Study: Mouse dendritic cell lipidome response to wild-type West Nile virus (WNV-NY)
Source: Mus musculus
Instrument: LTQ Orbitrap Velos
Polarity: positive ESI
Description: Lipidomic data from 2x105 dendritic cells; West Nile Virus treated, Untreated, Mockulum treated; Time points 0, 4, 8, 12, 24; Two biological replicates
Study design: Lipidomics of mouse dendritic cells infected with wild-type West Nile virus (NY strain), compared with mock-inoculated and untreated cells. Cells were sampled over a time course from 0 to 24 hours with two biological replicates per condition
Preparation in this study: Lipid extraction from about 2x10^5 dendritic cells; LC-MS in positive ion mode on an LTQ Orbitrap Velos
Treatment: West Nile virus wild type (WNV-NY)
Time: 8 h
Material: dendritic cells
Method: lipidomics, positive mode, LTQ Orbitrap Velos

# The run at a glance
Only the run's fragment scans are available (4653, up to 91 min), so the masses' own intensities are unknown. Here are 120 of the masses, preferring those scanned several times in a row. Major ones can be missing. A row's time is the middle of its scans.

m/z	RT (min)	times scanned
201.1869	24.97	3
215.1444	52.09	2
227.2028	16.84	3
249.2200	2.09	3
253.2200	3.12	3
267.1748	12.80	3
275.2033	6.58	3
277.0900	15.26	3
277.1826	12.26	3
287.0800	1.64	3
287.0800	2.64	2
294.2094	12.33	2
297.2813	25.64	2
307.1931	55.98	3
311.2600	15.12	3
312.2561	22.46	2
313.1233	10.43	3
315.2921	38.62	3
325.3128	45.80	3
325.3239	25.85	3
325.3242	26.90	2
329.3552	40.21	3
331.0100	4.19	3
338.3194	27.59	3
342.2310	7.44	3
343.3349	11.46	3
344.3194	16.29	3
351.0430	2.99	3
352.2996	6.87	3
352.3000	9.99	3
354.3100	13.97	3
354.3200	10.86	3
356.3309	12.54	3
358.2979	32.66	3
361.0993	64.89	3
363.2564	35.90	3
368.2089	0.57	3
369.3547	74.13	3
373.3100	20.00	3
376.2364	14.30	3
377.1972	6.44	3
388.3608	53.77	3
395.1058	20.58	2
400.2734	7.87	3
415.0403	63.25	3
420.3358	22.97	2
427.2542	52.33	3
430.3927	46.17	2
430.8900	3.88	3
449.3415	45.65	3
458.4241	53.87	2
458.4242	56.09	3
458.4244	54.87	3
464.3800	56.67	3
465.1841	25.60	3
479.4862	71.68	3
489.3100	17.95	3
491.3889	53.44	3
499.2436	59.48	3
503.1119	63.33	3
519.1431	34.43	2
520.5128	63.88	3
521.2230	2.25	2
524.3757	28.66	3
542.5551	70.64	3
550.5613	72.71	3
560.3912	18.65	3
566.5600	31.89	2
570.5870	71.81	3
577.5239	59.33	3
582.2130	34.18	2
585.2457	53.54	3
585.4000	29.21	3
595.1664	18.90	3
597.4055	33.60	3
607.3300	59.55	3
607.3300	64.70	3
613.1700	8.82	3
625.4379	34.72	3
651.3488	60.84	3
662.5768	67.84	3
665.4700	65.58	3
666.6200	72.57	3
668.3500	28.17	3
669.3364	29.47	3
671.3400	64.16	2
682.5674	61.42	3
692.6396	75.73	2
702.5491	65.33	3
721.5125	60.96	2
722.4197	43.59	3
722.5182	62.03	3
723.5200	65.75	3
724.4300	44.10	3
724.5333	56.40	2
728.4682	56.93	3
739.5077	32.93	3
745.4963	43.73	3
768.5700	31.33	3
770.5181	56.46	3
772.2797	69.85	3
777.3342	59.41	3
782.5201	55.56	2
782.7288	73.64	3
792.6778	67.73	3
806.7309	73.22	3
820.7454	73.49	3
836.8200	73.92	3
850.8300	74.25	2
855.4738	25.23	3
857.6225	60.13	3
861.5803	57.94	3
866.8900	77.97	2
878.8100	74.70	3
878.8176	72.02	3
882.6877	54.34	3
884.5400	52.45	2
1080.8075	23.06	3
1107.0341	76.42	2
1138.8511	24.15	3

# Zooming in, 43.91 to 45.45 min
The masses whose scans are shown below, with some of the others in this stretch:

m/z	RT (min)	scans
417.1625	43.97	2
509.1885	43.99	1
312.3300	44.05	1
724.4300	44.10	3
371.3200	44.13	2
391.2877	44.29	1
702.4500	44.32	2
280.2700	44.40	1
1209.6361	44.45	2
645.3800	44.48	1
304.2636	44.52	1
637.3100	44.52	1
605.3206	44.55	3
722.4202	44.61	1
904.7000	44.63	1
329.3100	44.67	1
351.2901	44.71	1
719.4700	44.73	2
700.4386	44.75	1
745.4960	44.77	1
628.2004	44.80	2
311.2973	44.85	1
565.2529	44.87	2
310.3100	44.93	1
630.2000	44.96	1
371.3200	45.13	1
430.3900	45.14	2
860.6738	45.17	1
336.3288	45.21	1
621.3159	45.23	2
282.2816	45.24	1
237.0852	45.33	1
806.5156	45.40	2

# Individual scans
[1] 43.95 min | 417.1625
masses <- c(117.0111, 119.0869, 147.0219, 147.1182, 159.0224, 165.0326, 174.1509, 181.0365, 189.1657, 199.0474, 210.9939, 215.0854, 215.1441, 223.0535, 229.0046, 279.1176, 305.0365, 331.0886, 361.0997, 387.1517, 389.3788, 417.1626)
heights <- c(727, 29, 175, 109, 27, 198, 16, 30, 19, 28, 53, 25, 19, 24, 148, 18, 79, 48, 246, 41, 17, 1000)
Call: Tentatively CC(C)(C)c1ccc(OP2OCC3(COP(O)OC3)CO2)c(C(C)(C)C)c1 or a related isomer (C19H30O6P2, [M+H]+).
Candidates for C19H30O6P2 [M+H]+, with the chance of each:
CC(C)(C)c1ccc(OP2OCC3(COP(O)OC3)CO2)c(C(C)(C)C)c1: 0.35
CC(C)(C)c1cccc(C(C)(C)C)c1OP1OCC2(COP(O)OC2)CO1 (in silico): 0.03
not listed: 0.62

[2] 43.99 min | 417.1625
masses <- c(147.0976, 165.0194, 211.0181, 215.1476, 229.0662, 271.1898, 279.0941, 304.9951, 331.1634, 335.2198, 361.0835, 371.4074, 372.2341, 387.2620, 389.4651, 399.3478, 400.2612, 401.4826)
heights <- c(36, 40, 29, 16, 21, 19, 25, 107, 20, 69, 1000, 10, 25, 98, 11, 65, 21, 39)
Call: Ion formula C19H31O6P2+; adduct and structure open. A better scan would help confirm this. Some main peaks are unassigned, so the spectrum may be mixed.

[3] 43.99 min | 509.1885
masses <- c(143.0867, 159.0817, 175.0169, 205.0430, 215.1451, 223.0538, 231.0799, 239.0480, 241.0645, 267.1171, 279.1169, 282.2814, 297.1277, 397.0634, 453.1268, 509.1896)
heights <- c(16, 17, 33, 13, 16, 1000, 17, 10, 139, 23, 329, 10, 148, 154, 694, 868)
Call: Likely metal adduct ion.

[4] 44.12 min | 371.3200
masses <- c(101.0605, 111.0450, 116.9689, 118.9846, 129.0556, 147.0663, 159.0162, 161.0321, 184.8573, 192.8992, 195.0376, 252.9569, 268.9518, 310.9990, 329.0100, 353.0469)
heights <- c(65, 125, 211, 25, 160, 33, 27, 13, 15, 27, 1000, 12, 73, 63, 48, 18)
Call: Ion formula C22H43O4+; adduct and structure open. Some main peaks are unassigned, so the spectrum may be mixed.

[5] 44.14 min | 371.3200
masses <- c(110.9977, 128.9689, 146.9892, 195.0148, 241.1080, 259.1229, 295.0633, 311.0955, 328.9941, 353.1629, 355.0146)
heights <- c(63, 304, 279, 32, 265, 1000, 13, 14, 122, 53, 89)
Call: Ion formula C22H43O4+; adduct and structure open. A better scan would help confirm this. Some main peaks are unassigned, so the spectrum may be mixed.

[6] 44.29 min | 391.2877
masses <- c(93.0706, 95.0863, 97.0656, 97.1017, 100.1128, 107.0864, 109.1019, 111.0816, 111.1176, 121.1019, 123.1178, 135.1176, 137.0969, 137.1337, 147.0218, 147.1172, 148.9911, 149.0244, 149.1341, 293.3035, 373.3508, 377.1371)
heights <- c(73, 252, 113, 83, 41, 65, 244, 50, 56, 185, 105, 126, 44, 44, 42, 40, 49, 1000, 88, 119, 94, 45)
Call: Ion C24H39O4+, likely [M+H]+ of C24H38O4; structure open.
Candidates for C24H38O4 [M+H]+, with the chance of each:
Dioctyl Phthalate, CCCCCCCCOC(=O)c1ccccc1C(=O)OCCCCCCCC: 0.11
18-prop-2-ynoyloxyoctadecyl prop-2-ynoate, C#CC(=O)OCCCCCCCCCCCCCCCCCCOC(=O)C#C: 0.03
not listed: 0.86

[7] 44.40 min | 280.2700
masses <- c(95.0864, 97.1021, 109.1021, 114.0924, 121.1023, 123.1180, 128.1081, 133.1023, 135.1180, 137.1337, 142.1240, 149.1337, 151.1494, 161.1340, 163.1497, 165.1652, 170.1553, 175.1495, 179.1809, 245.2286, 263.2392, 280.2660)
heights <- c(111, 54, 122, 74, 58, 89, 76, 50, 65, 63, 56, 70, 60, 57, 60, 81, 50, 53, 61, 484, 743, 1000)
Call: No confident match or formula.

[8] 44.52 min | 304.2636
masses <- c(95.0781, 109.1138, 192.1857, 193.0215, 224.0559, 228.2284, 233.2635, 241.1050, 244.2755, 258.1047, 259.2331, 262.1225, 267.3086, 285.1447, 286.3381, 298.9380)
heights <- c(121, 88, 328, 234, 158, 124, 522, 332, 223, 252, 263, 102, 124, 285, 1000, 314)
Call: Ion formula C18H35NNaO+; adduct and structure open. This ion alone may not settle the call.

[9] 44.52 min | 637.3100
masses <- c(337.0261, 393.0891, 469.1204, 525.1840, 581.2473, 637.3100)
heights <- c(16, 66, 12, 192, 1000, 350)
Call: Formula candidates: C33H49O10S+, score 0.56. If right, neutral C33H48O10S, [M+H]+. Mass differences fit C4H8 to 581.2473.

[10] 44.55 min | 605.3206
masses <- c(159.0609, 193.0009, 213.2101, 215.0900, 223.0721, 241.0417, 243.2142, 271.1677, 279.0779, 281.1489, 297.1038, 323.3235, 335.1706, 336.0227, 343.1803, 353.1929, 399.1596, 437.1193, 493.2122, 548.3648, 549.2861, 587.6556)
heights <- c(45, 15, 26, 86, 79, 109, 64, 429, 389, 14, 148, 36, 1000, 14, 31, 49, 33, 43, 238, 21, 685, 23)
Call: Ion formula C33H51O6P2+; adduct and structure open. A better scan would help confirm this.

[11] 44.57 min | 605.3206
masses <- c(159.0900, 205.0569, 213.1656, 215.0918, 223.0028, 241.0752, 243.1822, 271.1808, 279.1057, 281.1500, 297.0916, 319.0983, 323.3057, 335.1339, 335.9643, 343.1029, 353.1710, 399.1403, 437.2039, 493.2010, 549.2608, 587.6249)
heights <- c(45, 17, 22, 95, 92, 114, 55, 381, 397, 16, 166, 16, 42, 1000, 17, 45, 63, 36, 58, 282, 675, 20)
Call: Ion formula C33H51O6P2+; adduct and structure open. A better scan would help confirm this.

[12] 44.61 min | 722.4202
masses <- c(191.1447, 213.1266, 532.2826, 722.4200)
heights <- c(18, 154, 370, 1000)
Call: Ion C42H57N3NaO6+, likely [M+Na]+ of C42H57N3O6; structure open. Class: Benzene and substituted derivatives.

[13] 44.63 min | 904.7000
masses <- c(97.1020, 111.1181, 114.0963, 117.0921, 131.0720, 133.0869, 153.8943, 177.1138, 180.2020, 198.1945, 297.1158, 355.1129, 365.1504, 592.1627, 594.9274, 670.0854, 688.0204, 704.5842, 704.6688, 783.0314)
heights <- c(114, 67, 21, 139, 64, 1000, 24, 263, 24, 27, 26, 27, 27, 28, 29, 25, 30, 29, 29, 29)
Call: Tentatively CCCCCCCCCCCCCCCCCCOCCOCCOCCOCCOCCOCCOCCOCCOCCOCCOCCOCCOCCOCCO or a related isomer (C46H94O15, [M+NH4]+).

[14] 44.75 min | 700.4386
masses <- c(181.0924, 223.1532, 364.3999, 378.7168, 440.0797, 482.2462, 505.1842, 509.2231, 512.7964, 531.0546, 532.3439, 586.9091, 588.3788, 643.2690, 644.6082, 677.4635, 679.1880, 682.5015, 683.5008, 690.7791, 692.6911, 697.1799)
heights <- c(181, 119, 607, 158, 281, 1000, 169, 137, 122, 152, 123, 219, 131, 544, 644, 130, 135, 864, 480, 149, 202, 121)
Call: Tentative composition C42H58N3O6+. This ion alone may not settle the call. Some main peaks are unassigned, so the spectrum may be mixed.

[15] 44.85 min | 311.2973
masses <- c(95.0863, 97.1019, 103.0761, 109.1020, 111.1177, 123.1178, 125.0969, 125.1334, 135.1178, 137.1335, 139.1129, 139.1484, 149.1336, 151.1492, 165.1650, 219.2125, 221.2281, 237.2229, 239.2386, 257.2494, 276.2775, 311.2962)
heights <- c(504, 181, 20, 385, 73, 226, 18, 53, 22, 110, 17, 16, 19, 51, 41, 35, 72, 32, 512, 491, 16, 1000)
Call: Ion formula C20H39O2+; adduct and structure open.

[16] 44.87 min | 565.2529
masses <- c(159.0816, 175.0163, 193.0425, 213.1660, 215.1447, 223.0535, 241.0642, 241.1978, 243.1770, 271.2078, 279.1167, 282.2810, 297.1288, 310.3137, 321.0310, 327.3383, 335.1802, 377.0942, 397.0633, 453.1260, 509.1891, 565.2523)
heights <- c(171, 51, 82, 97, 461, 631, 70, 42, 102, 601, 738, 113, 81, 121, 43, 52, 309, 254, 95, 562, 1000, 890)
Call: Tentative composition C29H43O7P2+.

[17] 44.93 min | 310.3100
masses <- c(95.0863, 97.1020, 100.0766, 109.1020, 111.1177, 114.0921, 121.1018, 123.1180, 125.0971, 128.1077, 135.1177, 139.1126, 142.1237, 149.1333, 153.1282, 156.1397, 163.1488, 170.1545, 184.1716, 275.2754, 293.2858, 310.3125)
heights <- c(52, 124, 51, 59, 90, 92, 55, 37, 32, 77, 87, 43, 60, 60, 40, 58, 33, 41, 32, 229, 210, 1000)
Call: Low-mass fragments fit 142.1237 C8H16NO+, 128.1077 C7H14NO+, 114.0921 C6H12NO+, 111.1177 C8H15+, 97.1020 C7H13+.

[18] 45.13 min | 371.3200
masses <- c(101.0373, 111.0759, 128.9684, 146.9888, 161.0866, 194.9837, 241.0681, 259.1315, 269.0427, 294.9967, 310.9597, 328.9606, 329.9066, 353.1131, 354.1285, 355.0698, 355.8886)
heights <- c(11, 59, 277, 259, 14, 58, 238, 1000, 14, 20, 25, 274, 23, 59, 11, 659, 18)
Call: Tentative composition C22H43O4+. A better scan would help confirm this. Some main peaks are unassigned, so the spectrum may be mixed.

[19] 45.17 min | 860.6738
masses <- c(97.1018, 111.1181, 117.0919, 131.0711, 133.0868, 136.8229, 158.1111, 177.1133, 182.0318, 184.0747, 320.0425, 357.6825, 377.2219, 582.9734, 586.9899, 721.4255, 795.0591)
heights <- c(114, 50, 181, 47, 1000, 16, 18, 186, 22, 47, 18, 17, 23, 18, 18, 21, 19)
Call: Tentatively CCCCCCCCCCCCCCCCCCOCCOCCOCCOCCOCCOCCOCCOCCOCCOCCOCCOCCOCCO or a related isomer (C44H90O14, [M+NH4]+). Class: Organooxygen compounds.
Candidates for C44H90O14 [M+NH4]+, with the chance of each:
CCCCCCCCCCCCCCCCCCOCCOCCOCCOCCOCCOCCOCCOCCOCCOCCOCCOCCOCCO: 0.33
not listed: 0.67

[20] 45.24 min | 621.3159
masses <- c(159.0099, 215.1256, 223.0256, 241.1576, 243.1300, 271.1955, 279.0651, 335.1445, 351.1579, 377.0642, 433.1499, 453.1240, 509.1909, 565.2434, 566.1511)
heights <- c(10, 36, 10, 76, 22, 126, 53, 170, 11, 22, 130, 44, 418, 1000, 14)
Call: Ion formula C33H51O7P2+; adduct and structure open. A better scan would help confirm this.

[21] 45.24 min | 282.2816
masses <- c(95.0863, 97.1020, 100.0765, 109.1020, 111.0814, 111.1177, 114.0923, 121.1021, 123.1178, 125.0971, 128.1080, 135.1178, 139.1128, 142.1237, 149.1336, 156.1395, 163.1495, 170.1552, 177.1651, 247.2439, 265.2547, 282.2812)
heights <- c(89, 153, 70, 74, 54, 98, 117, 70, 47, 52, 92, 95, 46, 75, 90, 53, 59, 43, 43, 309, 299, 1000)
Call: Tentatively the lipid FA 18:1 amide (C18H35NO, [M+H]+).

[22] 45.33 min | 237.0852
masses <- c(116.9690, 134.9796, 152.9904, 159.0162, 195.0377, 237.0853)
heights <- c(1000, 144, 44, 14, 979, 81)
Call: Reads as calcium adduct ion (CaC8H21O3S+).

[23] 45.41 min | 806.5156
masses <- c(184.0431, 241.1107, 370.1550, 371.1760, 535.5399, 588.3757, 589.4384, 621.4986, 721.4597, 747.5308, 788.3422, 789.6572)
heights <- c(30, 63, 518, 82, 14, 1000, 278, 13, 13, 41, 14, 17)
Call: Tentative composition C48H69N3NaO6+. A better scan would help confirm this.

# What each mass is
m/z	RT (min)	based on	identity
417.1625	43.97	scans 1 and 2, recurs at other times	tentatively CC(C)(C)c1ccc(OP2OCC3(COP(O)OC3)CO2)c(C(C)(C)C)c1 or an isomer, C19H30O6P2 [M+H]+, usually a lab contaminant (perhaps background, or a peak's tail)
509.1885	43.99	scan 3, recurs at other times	probably a metal adduct ion (perhaps background, or a peak's tail)
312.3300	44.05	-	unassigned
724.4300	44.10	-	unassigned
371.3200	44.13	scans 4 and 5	probably C22H43O4+ (the spectrum may be mixed)
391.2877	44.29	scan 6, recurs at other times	probably C24H38O4 [M+H]+ (perhaps background, or a peak's tail)
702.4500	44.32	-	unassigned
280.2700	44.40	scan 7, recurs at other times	unassigned (perhaps background, or a peak's tail)
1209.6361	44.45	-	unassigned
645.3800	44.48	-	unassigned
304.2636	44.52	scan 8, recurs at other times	probably C18H35NNaO+ (perhaps background, or a peak's tail)
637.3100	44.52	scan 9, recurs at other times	unassigned (perhaps background, or a peak's tail)
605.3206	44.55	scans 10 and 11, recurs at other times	probably C33H51O6P2+ (perhaps background, or a peak's tail)
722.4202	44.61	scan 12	probably C42H57N3O6 [M+Na]+
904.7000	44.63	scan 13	tentatively CCCCCCCCCCCCCCCCCCOCCOCCOCCOCCOCCOCCOCCOCCOCCOCCOCCOCCOCCOCCO or an isomer, C46H94O15 [M+NH4]+, usually a lab contaminant
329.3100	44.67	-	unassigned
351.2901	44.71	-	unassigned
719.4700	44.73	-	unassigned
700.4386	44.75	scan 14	tentatively C42H58N3O6+ (the spectrum may be mixed)
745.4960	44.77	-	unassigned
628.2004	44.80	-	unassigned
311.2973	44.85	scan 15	C20H39O2+
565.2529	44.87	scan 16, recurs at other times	tentatively C29H43O7P2+ (perhaps background, or a peak's tail)
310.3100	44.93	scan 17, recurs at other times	unassigned (perhaps background, or a peak's tail)
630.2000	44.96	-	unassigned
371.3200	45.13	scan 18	tentatively C22H43O4+ (the spectrum may be mixed)
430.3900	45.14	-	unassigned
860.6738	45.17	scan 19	tentatively CCCCCCCCCCCCCCCCCCOCCOCCOCCOCCOCCOCCOCCOCCOCCOCCOCCOCCOCCO or an isomer, C44H90O14 [M+NH4]+, usually a lab contaminant
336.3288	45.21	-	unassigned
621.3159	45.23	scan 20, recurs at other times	probably C33H51O7P2+ (perhaps background, or a peak's tail)
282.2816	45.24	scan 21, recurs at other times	tentatively FA 18:1 amide, C18H35NO [M+H]+, usually a lab contaminant (perhaps background, or a peak's tail)
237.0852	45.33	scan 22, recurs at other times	probably a calcium adduct ion (perhaps background, or a peak's tail)
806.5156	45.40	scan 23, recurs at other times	tentatively C48H69N3NaO6+ (perhaps background, or a peak's tail)